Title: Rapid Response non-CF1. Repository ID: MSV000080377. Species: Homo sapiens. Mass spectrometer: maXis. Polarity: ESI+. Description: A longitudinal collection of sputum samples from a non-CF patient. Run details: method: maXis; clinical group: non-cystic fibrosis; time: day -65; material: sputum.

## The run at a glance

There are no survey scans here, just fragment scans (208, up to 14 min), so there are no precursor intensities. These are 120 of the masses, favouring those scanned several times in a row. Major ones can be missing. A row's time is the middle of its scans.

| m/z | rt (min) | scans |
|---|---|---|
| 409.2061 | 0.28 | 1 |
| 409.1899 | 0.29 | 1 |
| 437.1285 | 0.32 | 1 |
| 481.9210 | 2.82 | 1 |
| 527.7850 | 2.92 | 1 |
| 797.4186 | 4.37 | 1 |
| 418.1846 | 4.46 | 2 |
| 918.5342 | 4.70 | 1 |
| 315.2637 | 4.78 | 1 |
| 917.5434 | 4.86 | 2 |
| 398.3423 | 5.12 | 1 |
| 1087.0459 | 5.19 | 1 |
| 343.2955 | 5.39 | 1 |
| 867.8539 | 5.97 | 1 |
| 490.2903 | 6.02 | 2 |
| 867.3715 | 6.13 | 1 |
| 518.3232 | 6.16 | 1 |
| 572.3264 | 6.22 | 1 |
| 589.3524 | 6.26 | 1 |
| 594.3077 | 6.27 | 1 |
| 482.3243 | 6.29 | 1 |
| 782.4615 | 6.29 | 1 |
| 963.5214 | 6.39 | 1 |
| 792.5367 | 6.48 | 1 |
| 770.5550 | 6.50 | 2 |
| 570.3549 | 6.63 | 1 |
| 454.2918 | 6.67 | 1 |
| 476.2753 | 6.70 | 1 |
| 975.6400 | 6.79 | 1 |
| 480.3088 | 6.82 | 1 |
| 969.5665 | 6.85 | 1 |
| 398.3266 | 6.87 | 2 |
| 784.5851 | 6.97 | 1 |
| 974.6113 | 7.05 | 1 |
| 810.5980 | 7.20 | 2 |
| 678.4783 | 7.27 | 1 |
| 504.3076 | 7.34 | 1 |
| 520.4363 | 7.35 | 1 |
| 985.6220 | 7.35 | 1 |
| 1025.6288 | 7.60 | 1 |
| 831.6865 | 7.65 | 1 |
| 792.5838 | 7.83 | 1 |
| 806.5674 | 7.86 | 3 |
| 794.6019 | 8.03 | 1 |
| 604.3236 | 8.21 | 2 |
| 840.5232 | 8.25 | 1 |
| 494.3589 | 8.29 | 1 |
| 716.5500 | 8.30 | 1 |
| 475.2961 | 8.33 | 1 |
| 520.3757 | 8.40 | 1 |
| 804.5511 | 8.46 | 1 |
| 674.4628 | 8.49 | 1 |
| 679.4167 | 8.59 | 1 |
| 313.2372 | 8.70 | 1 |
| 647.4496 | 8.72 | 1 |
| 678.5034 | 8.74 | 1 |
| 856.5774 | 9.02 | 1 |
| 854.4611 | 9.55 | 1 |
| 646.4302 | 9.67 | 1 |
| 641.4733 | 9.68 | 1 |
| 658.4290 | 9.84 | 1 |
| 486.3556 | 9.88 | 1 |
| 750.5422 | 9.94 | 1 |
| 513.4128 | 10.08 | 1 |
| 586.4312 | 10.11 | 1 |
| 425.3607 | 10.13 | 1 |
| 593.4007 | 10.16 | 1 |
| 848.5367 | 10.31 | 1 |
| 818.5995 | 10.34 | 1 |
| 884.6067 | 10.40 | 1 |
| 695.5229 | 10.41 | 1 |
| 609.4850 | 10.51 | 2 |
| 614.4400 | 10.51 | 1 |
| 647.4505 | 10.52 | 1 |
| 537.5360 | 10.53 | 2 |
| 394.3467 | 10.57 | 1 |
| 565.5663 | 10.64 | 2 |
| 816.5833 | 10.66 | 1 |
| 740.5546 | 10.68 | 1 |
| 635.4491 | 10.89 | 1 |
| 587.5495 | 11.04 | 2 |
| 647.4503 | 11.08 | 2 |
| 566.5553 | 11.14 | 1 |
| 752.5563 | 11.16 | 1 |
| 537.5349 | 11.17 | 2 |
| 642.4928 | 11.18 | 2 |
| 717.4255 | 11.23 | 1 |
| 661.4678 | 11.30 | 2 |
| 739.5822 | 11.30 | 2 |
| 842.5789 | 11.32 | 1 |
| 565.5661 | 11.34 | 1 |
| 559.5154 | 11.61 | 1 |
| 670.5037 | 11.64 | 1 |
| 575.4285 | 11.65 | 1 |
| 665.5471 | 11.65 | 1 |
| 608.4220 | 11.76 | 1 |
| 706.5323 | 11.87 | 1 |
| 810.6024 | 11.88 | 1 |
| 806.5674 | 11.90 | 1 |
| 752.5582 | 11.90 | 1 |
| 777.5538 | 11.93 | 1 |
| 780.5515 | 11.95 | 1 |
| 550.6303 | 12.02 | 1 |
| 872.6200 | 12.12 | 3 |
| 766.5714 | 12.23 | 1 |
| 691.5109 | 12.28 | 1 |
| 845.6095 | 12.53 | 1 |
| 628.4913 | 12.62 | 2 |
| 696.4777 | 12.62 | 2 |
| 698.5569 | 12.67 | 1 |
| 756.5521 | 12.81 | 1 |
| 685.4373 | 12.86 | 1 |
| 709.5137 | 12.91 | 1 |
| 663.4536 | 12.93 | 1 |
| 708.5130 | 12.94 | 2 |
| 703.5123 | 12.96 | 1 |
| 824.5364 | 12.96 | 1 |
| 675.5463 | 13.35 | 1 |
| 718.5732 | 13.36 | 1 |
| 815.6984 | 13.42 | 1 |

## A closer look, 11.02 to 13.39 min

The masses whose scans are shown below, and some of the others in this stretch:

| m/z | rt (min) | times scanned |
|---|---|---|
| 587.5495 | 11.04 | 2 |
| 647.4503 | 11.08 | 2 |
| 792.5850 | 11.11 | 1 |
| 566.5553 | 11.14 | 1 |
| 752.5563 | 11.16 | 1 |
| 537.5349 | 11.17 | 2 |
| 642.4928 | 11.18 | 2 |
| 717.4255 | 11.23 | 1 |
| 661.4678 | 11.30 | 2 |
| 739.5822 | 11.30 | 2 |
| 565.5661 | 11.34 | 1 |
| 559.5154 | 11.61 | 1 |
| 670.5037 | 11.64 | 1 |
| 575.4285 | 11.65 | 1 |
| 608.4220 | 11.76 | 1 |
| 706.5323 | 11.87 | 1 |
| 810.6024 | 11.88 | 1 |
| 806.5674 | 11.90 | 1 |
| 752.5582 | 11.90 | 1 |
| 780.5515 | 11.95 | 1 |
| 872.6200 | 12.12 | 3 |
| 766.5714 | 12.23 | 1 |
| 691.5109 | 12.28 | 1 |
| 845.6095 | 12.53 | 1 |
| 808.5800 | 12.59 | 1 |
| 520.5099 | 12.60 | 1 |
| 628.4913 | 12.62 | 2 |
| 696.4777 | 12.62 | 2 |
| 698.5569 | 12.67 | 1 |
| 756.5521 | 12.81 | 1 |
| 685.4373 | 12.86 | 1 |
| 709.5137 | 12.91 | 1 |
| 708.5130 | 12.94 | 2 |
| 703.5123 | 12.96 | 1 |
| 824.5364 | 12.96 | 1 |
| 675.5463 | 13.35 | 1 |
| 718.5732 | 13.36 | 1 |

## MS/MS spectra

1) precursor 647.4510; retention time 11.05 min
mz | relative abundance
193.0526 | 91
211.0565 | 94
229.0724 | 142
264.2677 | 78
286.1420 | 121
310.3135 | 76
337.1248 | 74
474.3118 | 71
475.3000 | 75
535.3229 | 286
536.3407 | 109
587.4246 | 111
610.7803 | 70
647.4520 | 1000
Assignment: Ion formula probably C36H64NaO8+. This ion alone may not settle the call.

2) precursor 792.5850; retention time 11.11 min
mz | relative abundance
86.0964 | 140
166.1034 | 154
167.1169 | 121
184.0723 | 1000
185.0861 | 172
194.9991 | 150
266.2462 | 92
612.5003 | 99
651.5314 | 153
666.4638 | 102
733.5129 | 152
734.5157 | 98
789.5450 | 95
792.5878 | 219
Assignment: Tentatively the lipid PC O-38:6 (C46H82NO7P, [M+H]+). (p = 0.57).
Annotated peaks:
  86.0964 C5H12N+
  266.2462 C17H32NO+
  612.5003 C39H66NO4+
  666.4638 C38H67O7P+•
  733.5129 C43H74O7P+ (loss of C3H9N)
  792.5878 precursor

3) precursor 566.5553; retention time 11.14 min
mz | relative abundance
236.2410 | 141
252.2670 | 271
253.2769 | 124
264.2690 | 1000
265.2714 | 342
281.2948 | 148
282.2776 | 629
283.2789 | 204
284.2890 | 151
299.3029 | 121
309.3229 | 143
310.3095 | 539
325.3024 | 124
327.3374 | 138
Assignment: Ion formula probably C36H72NO3+. A better scan would help confirm this. (p = 0.72).
Annotated peaks:
  252.2670 C17H34N+
  264.2690 C18H34N+
  282.2776 C18H36NO+
  310.3095 C20H40NO+

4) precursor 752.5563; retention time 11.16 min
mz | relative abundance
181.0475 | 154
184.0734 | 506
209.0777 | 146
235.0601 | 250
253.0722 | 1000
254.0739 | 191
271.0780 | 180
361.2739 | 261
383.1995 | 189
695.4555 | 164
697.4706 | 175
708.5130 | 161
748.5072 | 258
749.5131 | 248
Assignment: Ion formula probably C43H79NO7P+.

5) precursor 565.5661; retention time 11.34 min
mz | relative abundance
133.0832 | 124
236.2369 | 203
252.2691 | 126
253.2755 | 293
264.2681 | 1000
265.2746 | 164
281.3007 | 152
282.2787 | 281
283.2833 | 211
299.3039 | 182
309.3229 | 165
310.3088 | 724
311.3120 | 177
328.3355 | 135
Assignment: Ion formula probably C36H73N2O2+. This spectrum alone may not be enough to confirm it. (p = 0.63).
Annotated peaks:
  236.2369 C16H30N+
  252.2691 C17H34N+
  264.2681 C18H34N+
  282.2787 C18H36NO+
  299.3039 C18H39N2O+
  310.3088 C20H40NO+
Candidates for C36H72N2O2 [M+H]+, with the chance of each:
  N-[2-(hexadecanoylamino)ethyl]octadecanamide, CCCCCCCCCCCCCCCCCC(=O)NCCNC(=O)CCCCCCCCCCCCCCC (8%)
  CCCCCCCCCCCCCCCC(=O)NCCN(CC)C(=O)CCCCCCCCCCCCCCC (in silico) (4%)
  not listed (88%)

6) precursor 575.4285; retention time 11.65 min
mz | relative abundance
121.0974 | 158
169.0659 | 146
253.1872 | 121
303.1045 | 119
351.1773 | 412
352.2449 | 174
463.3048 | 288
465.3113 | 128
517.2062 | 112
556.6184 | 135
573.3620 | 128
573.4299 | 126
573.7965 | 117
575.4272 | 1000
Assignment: Ion formula probably C33H60NaO6+.

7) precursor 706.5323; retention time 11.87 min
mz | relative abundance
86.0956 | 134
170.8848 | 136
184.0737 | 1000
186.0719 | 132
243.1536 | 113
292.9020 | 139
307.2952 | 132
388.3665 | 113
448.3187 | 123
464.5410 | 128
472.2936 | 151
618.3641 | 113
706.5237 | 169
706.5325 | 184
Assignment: Tentatively the lipid PC 30:0 (C38H76NO8P, [M+H]+). (p = 0.57).
Annotated peaks:
  86.0956 C5H12N+
  448.3187 C23H47NO5P+
  706.5325 precursor

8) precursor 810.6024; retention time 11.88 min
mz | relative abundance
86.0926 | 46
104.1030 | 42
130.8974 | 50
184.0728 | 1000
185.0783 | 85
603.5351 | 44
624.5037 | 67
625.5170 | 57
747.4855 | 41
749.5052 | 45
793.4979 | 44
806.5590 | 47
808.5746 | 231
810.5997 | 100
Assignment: Ion C46H85NO8P+, likely [M+H]+ of C46H84NO8P; structure open. (p = 0.86). Likely class: Glycerophospholipids.
Annotated peaks:
  603.5351 C39H71O4+
  810.5997 precursor

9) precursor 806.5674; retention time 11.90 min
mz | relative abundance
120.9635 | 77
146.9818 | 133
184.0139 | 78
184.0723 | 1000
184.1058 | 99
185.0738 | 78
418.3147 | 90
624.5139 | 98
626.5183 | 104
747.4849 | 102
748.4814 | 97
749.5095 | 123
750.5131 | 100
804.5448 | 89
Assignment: Likely the lipid PC 38:6 (C46H80NO8P, [M+H]+). (p = 0.74).
Annotated peaks:
  749.5095 C43H74O8P+ (loss of C3H7N)

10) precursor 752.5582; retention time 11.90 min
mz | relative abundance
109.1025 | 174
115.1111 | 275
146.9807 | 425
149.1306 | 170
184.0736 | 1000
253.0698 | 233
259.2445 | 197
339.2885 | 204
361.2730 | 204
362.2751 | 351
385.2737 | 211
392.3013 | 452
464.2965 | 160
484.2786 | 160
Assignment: Ion C43H79NO7P+, likely [M+H]+ of C43H78NO7P; structure open.

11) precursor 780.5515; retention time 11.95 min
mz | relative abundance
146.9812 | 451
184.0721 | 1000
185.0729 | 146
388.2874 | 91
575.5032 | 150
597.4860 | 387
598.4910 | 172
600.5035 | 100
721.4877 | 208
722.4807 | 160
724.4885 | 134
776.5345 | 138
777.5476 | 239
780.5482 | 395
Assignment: Ion formula probably C42H80NNaO8P+. (p = 0.90). Likely class: Glycerophospholipids.
Annotated peaks:
  146.9812 C2H5NaO4P+
  722.4807 C39H72NaO8P+•
  724.4885 C38H72NNaO8P+ (loss of C4H8)
  780.5482 precursor

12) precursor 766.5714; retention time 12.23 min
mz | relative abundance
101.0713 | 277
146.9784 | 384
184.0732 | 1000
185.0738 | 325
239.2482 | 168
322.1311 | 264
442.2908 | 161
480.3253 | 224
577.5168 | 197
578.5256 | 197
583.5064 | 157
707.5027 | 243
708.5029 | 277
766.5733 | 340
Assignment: Ion formula probably C44H81NO7P+. (p = 0.57).
Annotated peaks:
  322.1311 C17H23O4P+•
  442.2908 C20H45NO7P+
  480.3253 C27H47NO4P+
  577.5168 C37H69O4+
  583.5064 C39H67O3+
  707.5027 C41H72O7P+ (loss of C3H9N)
  766.5733 precursor

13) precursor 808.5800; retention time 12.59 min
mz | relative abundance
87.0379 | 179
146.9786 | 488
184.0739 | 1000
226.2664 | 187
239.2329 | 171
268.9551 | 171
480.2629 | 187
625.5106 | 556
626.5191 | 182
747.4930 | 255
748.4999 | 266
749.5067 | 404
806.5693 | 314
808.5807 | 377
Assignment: Tentatively the lipid PC 38:5 (C46H82NO8P, [M+H]+).

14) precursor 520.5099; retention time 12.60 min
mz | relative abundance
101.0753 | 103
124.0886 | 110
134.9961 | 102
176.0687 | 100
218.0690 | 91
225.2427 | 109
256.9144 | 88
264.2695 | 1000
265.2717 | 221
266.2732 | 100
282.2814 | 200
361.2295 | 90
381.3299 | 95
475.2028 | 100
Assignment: Likely the lipid Cer 34:1;O2 (C34H67NO3, [M+H-H2O]+). (p = 0.90).
Annotated peaks:
  264.2695 C18H34N+

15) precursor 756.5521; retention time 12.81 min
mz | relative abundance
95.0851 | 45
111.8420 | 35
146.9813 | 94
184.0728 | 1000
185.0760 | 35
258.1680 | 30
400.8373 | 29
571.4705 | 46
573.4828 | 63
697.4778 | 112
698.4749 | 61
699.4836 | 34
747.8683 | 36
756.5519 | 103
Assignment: Likely the lipid PC 34:3 (C42H78NO8P, [M+H]+). (p = 0.74).
Annotated peaks:
  95.0851 C7H11+
  571.4705 C37H63O4+
  697.4778 C39H70O8P+ (loss of C3H9N)
  698.4749 C38H69NO8P+ (loss of C4H10)
  756.5519 precursor

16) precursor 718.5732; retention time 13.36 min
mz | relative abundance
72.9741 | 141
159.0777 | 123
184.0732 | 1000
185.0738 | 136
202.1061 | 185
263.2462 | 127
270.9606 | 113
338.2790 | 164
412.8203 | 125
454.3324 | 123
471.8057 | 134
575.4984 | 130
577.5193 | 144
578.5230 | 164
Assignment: Tentatively the lipid PC O-32:1 (C40H80NO7P, [M+H]+).

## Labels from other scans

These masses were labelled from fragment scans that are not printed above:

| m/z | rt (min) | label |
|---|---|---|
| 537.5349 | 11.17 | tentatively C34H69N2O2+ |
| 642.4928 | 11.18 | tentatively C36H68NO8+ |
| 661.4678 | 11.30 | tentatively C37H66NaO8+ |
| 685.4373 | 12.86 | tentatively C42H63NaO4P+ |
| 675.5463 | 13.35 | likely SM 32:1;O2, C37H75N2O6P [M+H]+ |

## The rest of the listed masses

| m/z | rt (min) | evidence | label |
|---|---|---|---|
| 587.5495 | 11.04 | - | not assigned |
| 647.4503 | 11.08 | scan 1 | tentatively C36H64NaO8+ |
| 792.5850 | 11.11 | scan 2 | tentatively PC O-38:6, C46H82NO7P [M+H]+ |
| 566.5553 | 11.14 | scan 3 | tentatively C36H72NO3+ |
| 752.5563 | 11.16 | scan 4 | tentatively C43H79NO7P+ |
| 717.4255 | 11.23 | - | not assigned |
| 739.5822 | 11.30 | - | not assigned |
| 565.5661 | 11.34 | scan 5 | tentatively C36H73N2O2+ |
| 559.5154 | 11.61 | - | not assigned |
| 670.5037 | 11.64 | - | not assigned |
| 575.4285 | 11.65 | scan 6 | tentatively C33H60NaO6+ |
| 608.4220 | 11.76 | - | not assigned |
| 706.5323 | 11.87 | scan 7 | tentatively PC 30:0, C38H76NO8P [M+H]+ |
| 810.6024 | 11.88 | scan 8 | probably C46H84NO8P [M+H]+ |
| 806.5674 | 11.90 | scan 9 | likely PC 38:6, C46H80NO8P [M+H]+ |
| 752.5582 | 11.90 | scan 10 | probably C43H78NO7P [M+H]+ |
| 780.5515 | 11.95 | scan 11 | tentatively C42H80NNaO8P+ |
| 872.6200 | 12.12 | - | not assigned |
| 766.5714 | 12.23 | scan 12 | tentatively C44H81NO7P+ |
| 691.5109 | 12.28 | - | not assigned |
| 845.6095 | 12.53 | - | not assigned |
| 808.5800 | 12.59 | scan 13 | tentatively PC 38:5, C46H82NO8P [M+H]+ |
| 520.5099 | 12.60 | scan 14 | likely Cer 34:1;O2, C34H67NO3 [M+H-H2O]+ |
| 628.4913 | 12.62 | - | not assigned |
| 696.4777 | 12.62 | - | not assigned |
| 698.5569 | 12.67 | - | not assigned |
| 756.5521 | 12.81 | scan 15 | likely PC 34:3, C42H78NO8P [M+H]+ |
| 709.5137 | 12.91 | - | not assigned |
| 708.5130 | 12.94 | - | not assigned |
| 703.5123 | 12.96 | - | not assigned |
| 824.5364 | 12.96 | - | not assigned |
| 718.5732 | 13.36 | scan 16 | tentatively PC O-32:1, C40H80NO7P [M+H]+ |